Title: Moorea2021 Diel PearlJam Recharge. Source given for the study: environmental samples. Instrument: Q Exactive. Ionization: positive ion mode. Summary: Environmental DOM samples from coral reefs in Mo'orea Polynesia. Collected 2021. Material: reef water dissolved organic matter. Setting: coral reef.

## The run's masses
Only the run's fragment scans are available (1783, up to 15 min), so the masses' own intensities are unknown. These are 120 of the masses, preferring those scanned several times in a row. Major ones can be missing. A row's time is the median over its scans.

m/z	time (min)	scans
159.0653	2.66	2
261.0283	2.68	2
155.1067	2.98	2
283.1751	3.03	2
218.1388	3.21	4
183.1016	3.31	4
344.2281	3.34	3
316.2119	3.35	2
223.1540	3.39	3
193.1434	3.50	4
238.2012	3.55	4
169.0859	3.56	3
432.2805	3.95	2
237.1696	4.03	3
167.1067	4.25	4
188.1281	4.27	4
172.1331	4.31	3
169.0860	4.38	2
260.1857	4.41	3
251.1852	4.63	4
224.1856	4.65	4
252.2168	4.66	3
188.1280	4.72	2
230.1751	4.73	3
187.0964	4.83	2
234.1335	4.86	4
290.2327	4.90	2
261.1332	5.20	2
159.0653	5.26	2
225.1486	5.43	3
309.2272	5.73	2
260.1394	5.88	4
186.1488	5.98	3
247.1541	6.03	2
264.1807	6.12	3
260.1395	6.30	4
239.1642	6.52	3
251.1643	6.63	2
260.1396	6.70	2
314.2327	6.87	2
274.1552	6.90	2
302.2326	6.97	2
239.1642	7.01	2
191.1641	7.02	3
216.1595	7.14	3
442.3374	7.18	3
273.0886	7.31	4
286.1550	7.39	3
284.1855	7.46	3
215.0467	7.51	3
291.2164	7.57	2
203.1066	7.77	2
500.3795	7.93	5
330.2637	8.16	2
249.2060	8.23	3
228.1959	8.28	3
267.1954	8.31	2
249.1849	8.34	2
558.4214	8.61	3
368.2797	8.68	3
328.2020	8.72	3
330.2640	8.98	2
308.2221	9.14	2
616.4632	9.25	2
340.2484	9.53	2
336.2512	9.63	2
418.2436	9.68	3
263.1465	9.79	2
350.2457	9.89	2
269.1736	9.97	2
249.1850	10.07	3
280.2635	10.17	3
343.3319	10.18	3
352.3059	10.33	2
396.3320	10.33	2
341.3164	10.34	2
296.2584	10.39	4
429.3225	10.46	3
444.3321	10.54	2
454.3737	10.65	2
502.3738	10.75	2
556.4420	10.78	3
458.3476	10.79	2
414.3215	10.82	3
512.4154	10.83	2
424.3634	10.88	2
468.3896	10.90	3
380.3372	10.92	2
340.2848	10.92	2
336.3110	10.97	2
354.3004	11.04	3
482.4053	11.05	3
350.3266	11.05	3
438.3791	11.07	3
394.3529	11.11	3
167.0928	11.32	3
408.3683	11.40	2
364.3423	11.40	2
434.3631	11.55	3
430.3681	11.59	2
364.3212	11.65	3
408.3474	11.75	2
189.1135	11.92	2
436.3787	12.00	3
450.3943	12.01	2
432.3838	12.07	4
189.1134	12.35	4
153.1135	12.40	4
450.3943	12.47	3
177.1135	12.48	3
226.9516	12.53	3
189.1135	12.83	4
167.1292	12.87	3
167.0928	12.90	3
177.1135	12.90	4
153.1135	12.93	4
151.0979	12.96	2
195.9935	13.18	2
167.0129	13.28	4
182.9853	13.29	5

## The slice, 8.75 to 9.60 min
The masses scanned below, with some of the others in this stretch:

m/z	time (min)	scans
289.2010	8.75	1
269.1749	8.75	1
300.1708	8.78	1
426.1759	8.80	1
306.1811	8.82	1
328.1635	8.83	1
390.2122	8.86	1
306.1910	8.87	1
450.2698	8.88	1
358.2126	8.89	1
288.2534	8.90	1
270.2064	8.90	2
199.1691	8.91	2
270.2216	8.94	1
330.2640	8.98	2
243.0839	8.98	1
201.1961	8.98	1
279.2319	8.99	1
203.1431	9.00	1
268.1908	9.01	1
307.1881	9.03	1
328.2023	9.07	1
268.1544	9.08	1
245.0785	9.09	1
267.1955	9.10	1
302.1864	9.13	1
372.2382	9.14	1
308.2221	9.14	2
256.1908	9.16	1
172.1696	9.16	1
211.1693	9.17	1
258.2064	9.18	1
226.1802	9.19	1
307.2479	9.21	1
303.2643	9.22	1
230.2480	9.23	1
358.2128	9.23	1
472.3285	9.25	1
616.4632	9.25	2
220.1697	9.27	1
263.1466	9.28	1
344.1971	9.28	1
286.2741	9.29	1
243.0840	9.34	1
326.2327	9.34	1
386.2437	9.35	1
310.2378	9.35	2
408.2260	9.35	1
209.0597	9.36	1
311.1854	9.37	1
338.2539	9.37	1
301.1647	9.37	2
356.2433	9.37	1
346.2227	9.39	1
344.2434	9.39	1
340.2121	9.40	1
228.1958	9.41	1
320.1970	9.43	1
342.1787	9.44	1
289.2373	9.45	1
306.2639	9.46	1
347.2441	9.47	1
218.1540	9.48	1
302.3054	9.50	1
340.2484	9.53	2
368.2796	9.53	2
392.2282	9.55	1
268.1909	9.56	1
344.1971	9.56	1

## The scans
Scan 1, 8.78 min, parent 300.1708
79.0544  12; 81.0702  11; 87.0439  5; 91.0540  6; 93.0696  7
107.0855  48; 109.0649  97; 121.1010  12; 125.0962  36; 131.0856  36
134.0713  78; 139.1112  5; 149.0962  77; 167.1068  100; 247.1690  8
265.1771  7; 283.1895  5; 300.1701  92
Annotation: Candidate ion formulas, none certain: C17H22N3O2+, score 0.75. The first would be C17H21N3O2 as [M+H]+. If C17H22N3O2+: peaks explained: 167.1068 C10H15O2+, 149.0962 C10H13O+, 139.1112 C9H15O+, 134.0713 C7H8N3+, 131.0856 C10H11+, 125.0962 C8H13O+, 121.1010 C9H13+, 109.0649 C7H9O+, 107.0855 C8H11+, 93.0696 C7H9+, 91.0540 C7H7+, 87.0439 C4H7O2+, 81.0702 C6H9+, 79.0544 C6H7+. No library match.

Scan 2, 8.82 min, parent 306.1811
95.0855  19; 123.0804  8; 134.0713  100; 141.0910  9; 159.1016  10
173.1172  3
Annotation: Likely formula C16H23N3O3 ([M+H]+, ion C16H24N3O3+). (p = 0.73).
Assigned peaks:
- 159.1016 = C8H15O3+
- 141.0910 = C8H13O2+
- 134.0713 = C7H8N3+
- 123.0804 = C8H11O+
- 95.0855 = C7H11+

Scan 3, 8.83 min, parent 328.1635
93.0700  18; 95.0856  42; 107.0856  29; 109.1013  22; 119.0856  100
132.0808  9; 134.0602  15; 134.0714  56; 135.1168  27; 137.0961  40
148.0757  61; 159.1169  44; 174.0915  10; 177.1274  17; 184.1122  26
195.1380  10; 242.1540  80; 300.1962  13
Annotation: Comes out with scan 2, and the two masses fit one molecule, C16H23N3O3, as [M+H]+ there and [M+Na]+ here. That would make the ion C16H23N3NaO3+.
Assigned peaks:
- 242.1540 = C16H20NO+ (H3N2NaO2 lost)
- 195.1380 = C12H19O2+
- 184.1122 = C13H14N+
- 177.1274 = C12H17O+
- 174.0915 = C11H12NO+
- 159.1169 = C12H15+
- 148.0757 = C9H10NO+
- 137.0961 = C9H13O+
- 135.1168 = C10H15+
- 134.0714 = C7H8N3+
- 134.0602 = C8H8NO+
- 132.0808 = C9H10N+
- 119.0856 = C9H11+
- 109.1013 = C8H13+
- 107.0856 = C8H11+
- 95.0856 = C7H11+
- 93.0700 = C7H9+

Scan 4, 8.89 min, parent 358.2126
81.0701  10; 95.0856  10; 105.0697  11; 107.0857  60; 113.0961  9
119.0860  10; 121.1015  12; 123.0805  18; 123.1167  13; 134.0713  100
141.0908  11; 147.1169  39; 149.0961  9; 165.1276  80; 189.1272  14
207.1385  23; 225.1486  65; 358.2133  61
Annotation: Likely formula C20H27N3O3 ([M+H]+, ion C20H28N3O3+). (p = 0.84).
Assigned peaks:
- 358.2133 = precursor
- 225.1486 = C13H21O3+
- 207.1385 = C13H19O2+
- 189.1272 = C13H17O+
- 165.1276 = C11H17O+
- 149.0961 = C10H13O+
- 147.1169 = C11H15+
- 141.0908 = C8H13O2+
- 134.0713 = C7H8N3+
- 123.1167 = C9H15+
- 123.0805 = C8H11O+
- 121.1015 = C9H13+
- 119.0860 = C9H11+
- 113.0961 = C7H13O+
- 107.0857 = C8H11+
- 105.0697 = C8H9+
- 95.0856 = C7H11+
- 81.0701 = C6H9+

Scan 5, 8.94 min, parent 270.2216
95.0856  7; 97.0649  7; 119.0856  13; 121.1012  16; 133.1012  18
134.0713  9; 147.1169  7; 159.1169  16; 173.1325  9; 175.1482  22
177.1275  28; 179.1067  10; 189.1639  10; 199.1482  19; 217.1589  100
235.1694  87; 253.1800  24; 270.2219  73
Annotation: Small ions: 173.1325 C13H17+, 159.1169 C12H15+, 147.1169 C11H15+, 133.1012 C10H13+, 121.1012 C9H13+, 119.0856 C9H11+, 95.0856 C7H11+. Formula: undetermined. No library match.

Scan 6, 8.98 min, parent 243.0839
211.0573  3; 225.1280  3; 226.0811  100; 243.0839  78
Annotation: Likely formula C15H14OS ([M+H]+, ion C15H15OS+). (p = 0.90).
Chance of each structure for C15H14OS [M+H]+:
- 9,9-dimethylthioxanthene 10-oxide, CC1(C)c2ccccc2S(=O)c2ccccc21 (0.10)
- 2,7-dimethyl-9H-thioxanthene 10-oxide, Cc1ccc2c(c1)Cc1cc(C)ccc1S2=O (0.07)
- 2-ethyl-8-methyldibenzothiophene 5-oxide, CCc1ccc2c(c1)-c1cc(C)ccc1S2=O (0.04)
- 1,2-dimethyl-9H-thioxanthene 10-oxide, Cc1ccc2c(c1C)Cc1ccccc1S2=O (0.04)
- other (0.75)
Assigned peaks:
- 243.0839 = precursor
- 226.0811 = C15H14S+•

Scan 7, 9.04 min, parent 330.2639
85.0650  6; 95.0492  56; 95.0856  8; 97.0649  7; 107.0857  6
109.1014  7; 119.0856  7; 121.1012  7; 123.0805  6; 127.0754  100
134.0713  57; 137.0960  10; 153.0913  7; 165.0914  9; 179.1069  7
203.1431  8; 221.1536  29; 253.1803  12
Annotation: Likely formula C18H32O4 ([M+NH4]+, ion C18H36NO4+). (p = 0.87).
Assigned peaks:
- 253.1803 = C15H25O3+
- 179.1069 = C11H15O2+
- 165.0914 = C10H13O2+
- 153.0913 = C9H13O2+
- 137.0960 = C9H13O+
- 127.0754 = C7H11O2+
- 123.0805 = C8H11O+
- 121.1012 = C9H13+
- 119.0856 = C9H11+
- 109.1014 = C8H13+
- 107.0857 = C8H11+
- 97.0649 = C6H9O+
- 95.0856 = C7H11+
- 95.0492 = C6H7O+
- 85.0650 = C5H9O+

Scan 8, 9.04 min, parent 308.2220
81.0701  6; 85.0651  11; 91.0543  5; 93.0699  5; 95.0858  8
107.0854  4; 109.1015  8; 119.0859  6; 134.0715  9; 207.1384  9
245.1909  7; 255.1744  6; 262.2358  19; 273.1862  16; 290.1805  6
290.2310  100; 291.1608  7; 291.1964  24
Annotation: Tentative composition C18H30NO3+. This ion alone may not settle the call.

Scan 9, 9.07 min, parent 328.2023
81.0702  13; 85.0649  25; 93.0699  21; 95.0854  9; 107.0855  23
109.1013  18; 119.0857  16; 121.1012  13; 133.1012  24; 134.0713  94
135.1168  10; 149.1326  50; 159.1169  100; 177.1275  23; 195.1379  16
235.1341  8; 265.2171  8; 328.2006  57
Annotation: Candidate ion formulas, none certain: C19H26N3O2+, score 0.76. The first would be C19H25N3O2 as [M+H]+. If C19H26N3O2+: fragments: 195.1379 C12H19O2+, 177.1275 C12H17O+, 159.1169 C12H15+, 149.1326 C11H17+, 135.1168 C10H15+, 134.0713 C7H8N3+, 133.1012 C10H13+, 121.1012 C9H13+, 119.0857 C9H11+, 109.1013 C8H13+, 107.0855 C8H11+, 95.0854 C7H11+, 93.0699 C7H9+, 85.0649 C5H9O+, 81.0702 C6H9+. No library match.

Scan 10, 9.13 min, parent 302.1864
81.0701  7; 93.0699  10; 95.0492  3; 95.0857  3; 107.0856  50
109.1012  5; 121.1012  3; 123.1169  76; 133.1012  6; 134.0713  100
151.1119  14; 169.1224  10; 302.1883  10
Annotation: Likely formula C17H23N3O2 ([M+H]+, ion C17H24N3O2+). (p = 0.79).
Assigned peaks:
- 302.1883 = precursor
- 169.1224 = C10H17O2+
- 151.1119 = C10H15O+
- 134.0713 = C7H8N3+
- 133.1012 = C10H13+
- 123.1169 = C9H15+
- 109.1012 = C8H13+
- 107.0856 = C8H11+
- 93.0699 = C7H9+
- 81.0701 = C6H9+

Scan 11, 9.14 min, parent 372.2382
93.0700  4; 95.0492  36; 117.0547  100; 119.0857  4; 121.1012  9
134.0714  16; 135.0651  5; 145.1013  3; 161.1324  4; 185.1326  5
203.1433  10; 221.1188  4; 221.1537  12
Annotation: Likely formula C19H30O6 ([M+NH4]+, ion C19H34NO6+). (p = 0.99).
Assigned peaks:
- 221.1537 = C14H21O2+
- 203.1433 = C14H19O+
- 185.1326 = C14H17+
- 135.0651 = C5H11O4+
- 121.1012 = C9H13+
- 119.0857 = C9H11+
- 117.0547 = C5H9O3+
- 95.0492 = C6H7O+
- 93.0700 = C7H9+

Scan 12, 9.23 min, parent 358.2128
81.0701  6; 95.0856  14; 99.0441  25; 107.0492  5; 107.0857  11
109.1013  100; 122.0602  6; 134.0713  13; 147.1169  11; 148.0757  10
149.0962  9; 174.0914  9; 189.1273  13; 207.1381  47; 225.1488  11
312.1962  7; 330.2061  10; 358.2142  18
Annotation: Tentative composition C20H28N3O3+. (p = 0.60).
Assigned peaks:
- 358.2142 = precursor
- 225.1488 = C13H21O3+
- 207.1381 = C13H19O2+
- 189.1273 = C13H17O+
- 174.0914 = C11H12NO+
- 149.0962 = C10H13O+
- 148.0757 = C9H10NO+
- 147.1169 = C11H15+
- 134.0713 = C7H8N3+
- 122.0602 = C7H8NO+
- 109.1013 = C8H13+
- 107.0857 = C8H11+
- 107.0492 = C7H7O+
- 99.0441 = C5H7O2+
- 95.0856 = C7H11+
- 81.0701 = C6H9+

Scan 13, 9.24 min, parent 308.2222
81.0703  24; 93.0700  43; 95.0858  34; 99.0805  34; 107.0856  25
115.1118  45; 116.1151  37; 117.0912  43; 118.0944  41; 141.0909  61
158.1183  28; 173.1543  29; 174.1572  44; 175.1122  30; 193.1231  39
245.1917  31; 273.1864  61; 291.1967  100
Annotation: Composition C18H30NO3+; not identified further. (p = 1.00).
Assigned peaks:
- 193.1231 = C12H17O2+
- 175.1122 = C12H15O+
- 173.1543 = C10H21O2+
- 158.1183 = C8H16NO2+
- 141.0909 = C8H13O2+
- 117.0912 = C6H13O2+
- 115.1118 = C7H15O+
- 107.0856 = C8H11+
- 99.0805 = C6H11O+
- 95.0858 = C7H11+
- 93.0700 = C7H9+
- 81.0703 = C6H9+

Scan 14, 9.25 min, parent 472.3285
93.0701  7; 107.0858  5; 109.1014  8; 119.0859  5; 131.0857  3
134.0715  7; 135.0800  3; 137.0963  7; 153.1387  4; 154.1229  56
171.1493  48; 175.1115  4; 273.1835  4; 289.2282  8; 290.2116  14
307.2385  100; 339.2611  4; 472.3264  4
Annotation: Small ions: 171.1493 C9H19N2O+, 154.1229 C9H16NO+, 137.0963 C9H13O+, 134.0715 C7H8N3+, 109.1014 C8H13+, 93.0701 C7H9+. Candidate ion formulas, none certain: C26H42N5O3+, score 0.29. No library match.

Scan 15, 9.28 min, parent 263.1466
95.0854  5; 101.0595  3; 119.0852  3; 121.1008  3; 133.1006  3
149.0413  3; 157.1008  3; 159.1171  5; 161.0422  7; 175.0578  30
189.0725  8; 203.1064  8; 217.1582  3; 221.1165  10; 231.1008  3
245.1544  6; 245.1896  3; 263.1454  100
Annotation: Tentative composition C16H23OS+. The call may need more than this one scan. (p = 0.72).
Assigned peaks:
- 263.1454 = precursor
- 217.1582 = C15H21O+ (CH2S lost)
- 189.0725 = C12H13S+ (C4H10O lost)
- 175.0578 = C11H11S+ (C5H12O lost)
- 161.0422 = C10H9S+
- 159.1171 = C12H15+
- 157.1008 = C12H13+
- 149.0413 = C9H9S+
- 133.1006 = C10H13+
- 121.1008 = C9H13+
- 119.0852 = C9H11+
- 95.0854 = C7H11+

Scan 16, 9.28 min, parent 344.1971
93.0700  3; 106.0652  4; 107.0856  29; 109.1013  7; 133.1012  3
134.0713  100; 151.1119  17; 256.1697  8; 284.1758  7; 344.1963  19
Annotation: Likely formula C19H25N3O3 ([M+H]+, ion C19H26N3O3+). (p = 0.79).
Assigned peaks:
- 344.1963 = precursor
- 284.1758 = C17H22N3O+ (C2H4O2 lost)
- 256.1697 = C17H22NO+ (C2H4N2O2 lost)
- 151.1119 = C10H15O+
- 134.0713 = C7H8N3+
- 109.1013 = C8H13+
- 107.0856 = C8H11+
- 106.0652 = C7H8N+

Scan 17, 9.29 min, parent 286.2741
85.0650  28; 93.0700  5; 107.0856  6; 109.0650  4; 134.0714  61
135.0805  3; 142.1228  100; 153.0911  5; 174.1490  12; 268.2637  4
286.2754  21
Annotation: Likely formula C17H35NO2 ([M+H]+, ion C17H36NO2+). (p = 0.74).
Assigned peaks:
- 286.2754 = precursor
- 268.2637 = C17H34NO+ (H2O lost)
- 174.1490 = C9H20NO2+
- 142.1228 = C8H16NO+
- 107.0856 = C8H11+
- 93.0700 = C7H9+
- 85.0650 = C5H9O+

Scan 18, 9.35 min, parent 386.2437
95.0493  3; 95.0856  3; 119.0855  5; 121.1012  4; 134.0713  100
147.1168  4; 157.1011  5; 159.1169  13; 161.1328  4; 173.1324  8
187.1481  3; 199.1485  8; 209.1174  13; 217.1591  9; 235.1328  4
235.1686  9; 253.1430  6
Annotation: Tentative composition C22H32N3O3+. (p = 0.54).
Assigned peaks:
- 235.1686 = C15H23O2+
- 217.1591 = C15H21O+
- 209.1174 = C12H17O3+
- 199.1485 = C15H19+
- 173.1324 = C13H17+
- 161.1328 = C12H17+
- 159.1169 = C12H15+
- 157.1011 = C12H13+
- 147.1168 = C11H15+
- 134.0713 = C7H8N3+
- 121.1012 = C9H13+
- 119.0855 = C9H11+

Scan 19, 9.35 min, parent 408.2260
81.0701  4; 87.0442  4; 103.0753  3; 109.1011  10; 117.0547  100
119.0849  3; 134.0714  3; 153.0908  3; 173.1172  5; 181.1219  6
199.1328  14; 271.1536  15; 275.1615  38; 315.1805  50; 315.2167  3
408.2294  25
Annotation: Small ions: 117.0547 C5H9O3+, 109.1011 C8H13+. Formula: undetermined. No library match.

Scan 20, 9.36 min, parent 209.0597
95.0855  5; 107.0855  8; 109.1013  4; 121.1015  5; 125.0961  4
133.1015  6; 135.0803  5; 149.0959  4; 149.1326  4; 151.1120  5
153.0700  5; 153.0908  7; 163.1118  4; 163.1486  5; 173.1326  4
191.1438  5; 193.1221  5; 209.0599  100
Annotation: Tentative composition C14H9O2+.

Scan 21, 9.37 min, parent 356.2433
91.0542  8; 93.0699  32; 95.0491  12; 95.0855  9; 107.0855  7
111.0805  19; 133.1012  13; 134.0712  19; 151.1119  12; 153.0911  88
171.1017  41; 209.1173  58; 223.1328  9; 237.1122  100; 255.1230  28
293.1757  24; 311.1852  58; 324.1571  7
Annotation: Likely formula C19H30O5 ([M+NH4]+, ion C19H34NO5+). (p = 0.76).
Assigned peaks:
- 311.1852 = C17H27O5+ (C2H7N lost)
- 293.1757 = C17H25O4+
- 255.1230 = C13H19O5+
- 223.1328 = C13H19O3+
- 209.1173 = C12H17O3+
- 171.1017 = C9H15O3+
- 153.0911 = C9H13O2+
- 151.1119 = C10H15O+
- 133.1012 = C10H13+
- 111.0805 = C7H11O+
- 107.0855 = C8H11+
- 95.0855 = C7H11+
- 95.0491 = C6H7O+
- 93.0699 = C7H9+
- 91.0542 = C7H7+

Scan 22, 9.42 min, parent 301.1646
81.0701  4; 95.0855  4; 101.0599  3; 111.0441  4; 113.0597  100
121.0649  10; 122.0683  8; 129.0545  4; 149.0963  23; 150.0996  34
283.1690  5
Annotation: Tentative composition C15H25O6+. A better scan would help confirm this. (p = 0.79).
Chance of each structure for C15H24O6 [M+H]+:
- CCC(=O)OC1CC2CC(OC(=O)CO)C1(C)OC2(C)C (0.07)
- CC(=O)COC1CC2CC(OCC(=O)O)C1(C)OC2(C)C (0.03)
- other (0.90)
Assigned peaks:
- 149.0963 = C10H13O+
- 121.0649 = C8H9O+
- 113.0597 = C6H9O2+
- 95.0855 = C7H11+

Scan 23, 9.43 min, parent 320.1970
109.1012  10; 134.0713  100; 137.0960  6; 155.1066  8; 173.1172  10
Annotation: Tentative composition C17H26N3O3+. (p = 0.59).
Assigned peaks:
- 173.1172 = C9H17O3+
- 155.1066 = C9H15O2+
- 137.0960 = C9H13O+
- 134.0713 = C7H8N3+
- 109.1012 = C8H13+

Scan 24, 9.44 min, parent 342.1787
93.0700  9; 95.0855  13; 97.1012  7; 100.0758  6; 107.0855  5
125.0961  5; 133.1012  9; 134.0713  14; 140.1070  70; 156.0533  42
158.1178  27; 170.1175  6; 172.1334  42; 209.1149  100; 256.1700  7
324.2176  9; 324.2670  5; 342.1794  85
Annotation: Small ions: 172.1334 C9H18NO2+, 170.1175 C9H16NO2+, 158.1178 C8H16NO2+, 140.1070 C8H14NO+, 134.0713 C7H8N3+, 133.1012 C10H13+, 100.0758 C5H10NO+, 97.1012 C7H13+, 95.0855 C7H11+, 93.0700 C7H9+. Formula: undetermined. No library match.

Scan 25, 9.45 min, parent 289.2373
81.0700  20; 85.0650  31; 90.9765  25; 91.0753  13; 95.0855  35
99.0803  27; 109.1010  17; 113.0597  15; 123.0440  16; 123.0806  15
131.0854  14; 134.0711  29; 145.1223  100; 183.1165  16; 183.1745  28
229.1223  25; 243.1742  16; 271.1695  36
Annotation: Tentative composition C16H33O4+. (p = 0.83).
Assigned peaks:
- 183.1745 = C12H23O+
- 145.1223 = C8H17O2+
- 131.0854 = C10H11+
- 123.0806 = C8H11O+
- 113.0597 = C6H9O2+
- 109.1010 = C8H13+
- 99.0803 = C6H11O+
- 95.0855 = C7H11+
- 91.0753 = C4H11O2+
- 85.0650 = C5H9O+
- 81.0700 = C6H9+

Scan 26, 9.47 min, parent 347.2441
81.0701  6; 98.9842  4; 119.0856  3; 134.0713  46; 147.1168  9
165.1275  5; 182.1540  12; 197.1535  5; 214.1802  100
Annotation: Candidate ion formulas, none certain: C19H31N4O2+, score 0.52. If C19H31N4O2+: fragments: 214.1802 C12H24NO2+, 197.1535 C12H21O2+, 182.1540 C11H20NO+, 165.1275 C11H17O+, 147.1168 C11H15+, 134.0713 C7H8N3+, 81.0701 C6H9+. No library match.

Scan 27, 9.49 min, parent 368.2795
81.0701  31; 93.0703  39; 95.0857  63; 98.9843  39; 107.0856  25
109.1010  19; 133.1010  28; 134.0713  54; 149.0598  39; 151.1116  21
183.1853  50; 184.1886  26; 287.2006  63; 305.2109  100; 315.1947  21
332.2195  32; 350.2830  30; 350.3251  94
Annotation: Small ions: 151.1116 C10H15O+, 134.0713 C7H8N3+, 133.1010 C10H13+, 109.1010 C8H13+, 107.0856 C8H11+, 95.0857 C7H11+, 93.0703 C7H9+, 81.0701 C6H9+. Formula: undetermined. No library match.

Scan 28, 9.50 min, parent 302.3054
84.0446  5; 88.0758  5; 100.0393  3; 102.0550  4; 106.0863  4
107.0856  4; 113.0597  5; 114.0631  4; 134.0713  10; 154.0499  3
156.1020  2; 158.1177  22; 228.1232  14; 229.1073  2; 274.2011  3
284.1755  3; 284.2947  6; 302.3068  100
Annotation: Composition C18H40NO2+; not identified further.

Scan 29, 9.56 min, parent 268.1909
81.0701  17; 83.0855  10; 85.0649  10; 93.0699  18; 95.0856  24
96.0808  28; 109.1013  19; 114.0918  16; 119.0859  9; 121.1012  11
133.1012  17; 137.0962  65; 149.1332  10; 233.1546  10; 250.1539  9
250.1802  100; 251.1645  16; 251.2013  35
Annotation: Likely formula C15H25NO3 ([M+H]+, ion C15H26NO3+). (p = 0.72).
Assigned peaks:
- 251.1645 = C15H23O3+ (NH3 lost)
- 250.1802 = C15H24NO2+ (H2O lost)
- 233.1546 = C15H21O2+ (H2O + NH3 lost)
- 149.1332 = C11H17+
- 137.0962 = C9H13O+
- 133.1012 = C10H13+
- 121.1012 = C9H13+
- 119.0859 = C9H11+
- 114.0918 = C6H12NO+
- 109.1013 = C8H13+
- 96.0808 = C6H10N+
- 95.0856 = C7H11+
- 93.0699 = C7H9+
- 85.0649 = C5H9O+
- 83.0855 = C6H11+
- 81.0701 = C6H9+

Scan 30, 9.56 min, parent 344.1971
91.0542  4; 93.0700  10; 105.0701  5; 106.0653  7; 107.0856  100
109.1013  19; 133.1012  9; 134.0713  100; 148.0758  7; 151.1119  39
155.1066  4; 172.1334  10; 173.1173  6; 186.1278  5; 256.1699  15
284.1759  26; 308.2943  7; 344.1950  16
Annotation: Likely formula C19H25N3O3 ([M+H]+, ion C19H26N3O3+). (p = 0.78).
Assigned peaks:
- 344.1950 = precursor
- 284.1759 = C17H22N3O+ (C2H4O2 lost)
- 256.1699 = C17H22NO+ (C2H4N2O2 lost)
- 186.1278 = C13H16N+
- 173.1173 = C9H17O3+
- 172.1334 = C9H18NO2+
- 151.1119 = C10H15O+
- 148.0758 = C9H10NO+
- 134.0713 = C7H8N3+
- 133.1012 = C10H13+
- 109.1013 = C8H13+
- 107.0856 = C8H11+
- 106.0653 = C7H8N+
- 105.0701 = C8H9+
- 93.0700 = C7H9+

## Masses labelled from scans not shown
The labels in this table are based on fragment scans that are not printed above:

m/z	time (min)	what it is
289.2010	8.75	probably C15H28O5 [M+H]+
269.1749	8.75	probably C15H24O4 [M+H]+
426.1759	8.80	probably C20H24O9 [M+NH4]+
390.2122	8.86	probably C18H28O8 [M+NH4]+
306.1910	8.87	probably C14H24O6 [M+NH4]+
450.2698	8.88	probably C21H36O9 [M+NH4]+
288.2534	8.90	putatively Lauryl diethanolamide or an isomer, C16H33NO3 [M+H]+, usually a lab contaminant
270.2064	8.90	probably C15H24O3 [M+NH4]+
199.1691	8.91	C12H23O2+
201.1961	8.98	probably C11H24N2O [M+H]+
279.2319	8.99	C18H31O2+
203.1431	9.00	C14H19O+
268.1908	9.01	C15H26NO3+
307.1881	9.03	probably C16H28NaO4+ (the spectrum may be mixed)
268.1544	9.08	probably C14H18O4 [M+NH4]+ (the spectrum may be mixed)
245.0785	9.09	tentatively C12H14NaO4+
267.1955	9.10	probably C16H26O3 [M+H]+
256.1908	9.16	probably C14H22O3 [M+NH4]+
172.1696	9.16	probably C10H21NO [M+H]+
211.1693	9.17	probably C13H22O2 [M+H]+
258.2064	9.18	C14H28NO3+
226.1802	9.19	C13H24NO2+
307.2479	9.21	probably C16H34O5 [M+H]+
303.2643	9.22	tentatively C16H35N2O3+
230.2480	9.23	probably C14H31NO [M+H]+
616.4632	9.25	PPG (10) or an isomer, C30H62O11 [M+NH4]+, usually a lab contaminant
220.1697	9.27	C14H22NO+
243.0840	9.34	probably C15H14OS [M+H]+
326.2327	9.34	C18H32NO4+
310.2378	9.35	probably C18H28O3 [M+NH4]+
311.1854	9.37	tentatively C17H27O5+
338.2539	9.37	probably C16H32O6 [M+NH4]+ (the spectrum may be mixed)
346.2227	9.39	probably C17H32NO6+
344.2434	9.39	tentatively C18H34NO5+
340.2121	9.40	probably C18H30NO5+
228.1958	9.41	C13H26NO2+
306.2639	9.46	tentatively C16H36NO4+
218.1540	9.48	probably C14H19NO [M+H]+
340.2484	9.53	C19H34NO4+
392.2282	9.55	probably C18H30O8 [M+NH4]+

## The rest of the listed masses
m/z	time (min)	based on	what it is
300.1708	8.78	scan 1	unknown
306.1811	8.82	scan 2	probably C16H23N3O3 [M+H]+
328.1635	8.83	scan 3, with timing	probably [M+Na]+ of the molecule that gives 306.1811 (C16H23N3O3)
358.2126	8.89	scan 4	probably C20H27N3O3 [M+H]+
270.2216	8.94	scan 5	unknown
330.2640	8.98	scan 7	probably C18H32O4 [M+NH4]+
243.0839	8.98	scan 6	probably C15H14OS [M+H]+
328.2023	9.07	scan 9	unknown
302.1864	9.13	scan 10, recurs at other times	probably C17H23N3O2 [M+H]+ (perhaps background, or a peak's tail)
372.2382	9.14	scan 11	probably C19H30O6 [M+NH4]+
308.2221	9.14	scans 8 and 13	tentatively C18H30NO3+
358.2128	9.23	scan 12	tentatively C20H28N3O3+
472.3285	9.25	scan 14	unknown
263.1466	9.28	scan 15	tentatively C16H23OS+
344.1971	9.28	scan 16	probably C19H25N3O3 [M+H]+
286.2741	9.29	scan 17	probably C17H35NO2 [M+H]+
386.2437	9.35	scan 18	tentatively C22H32N3O3+
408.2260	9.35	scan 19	unknown
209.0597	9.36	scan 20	tentatively C14H9O2+
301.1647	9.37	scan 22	tentatively C15H25O6+
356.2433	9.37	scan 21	probably C19H30O5 [M+NH4]+
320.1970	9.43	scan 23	tentatively C17H26N3O3+
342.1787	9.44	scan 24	unknown
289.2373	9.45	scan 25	tentatively C16H33O4+
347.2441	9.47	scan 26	unknown
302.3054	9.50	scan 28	probably C18H40NO2+
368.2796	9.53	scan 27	unknown
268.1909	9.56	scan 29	probably C15H25NO3 [M+H]+
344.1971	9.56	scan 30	probably C19H25N3O3 [M+H]+

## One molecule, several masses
- At 8.82 min, 2 masses probably come from one molecule, C16H23N3O3: 306.1811 [M+H]+ and 328.1635 [M+Na]+.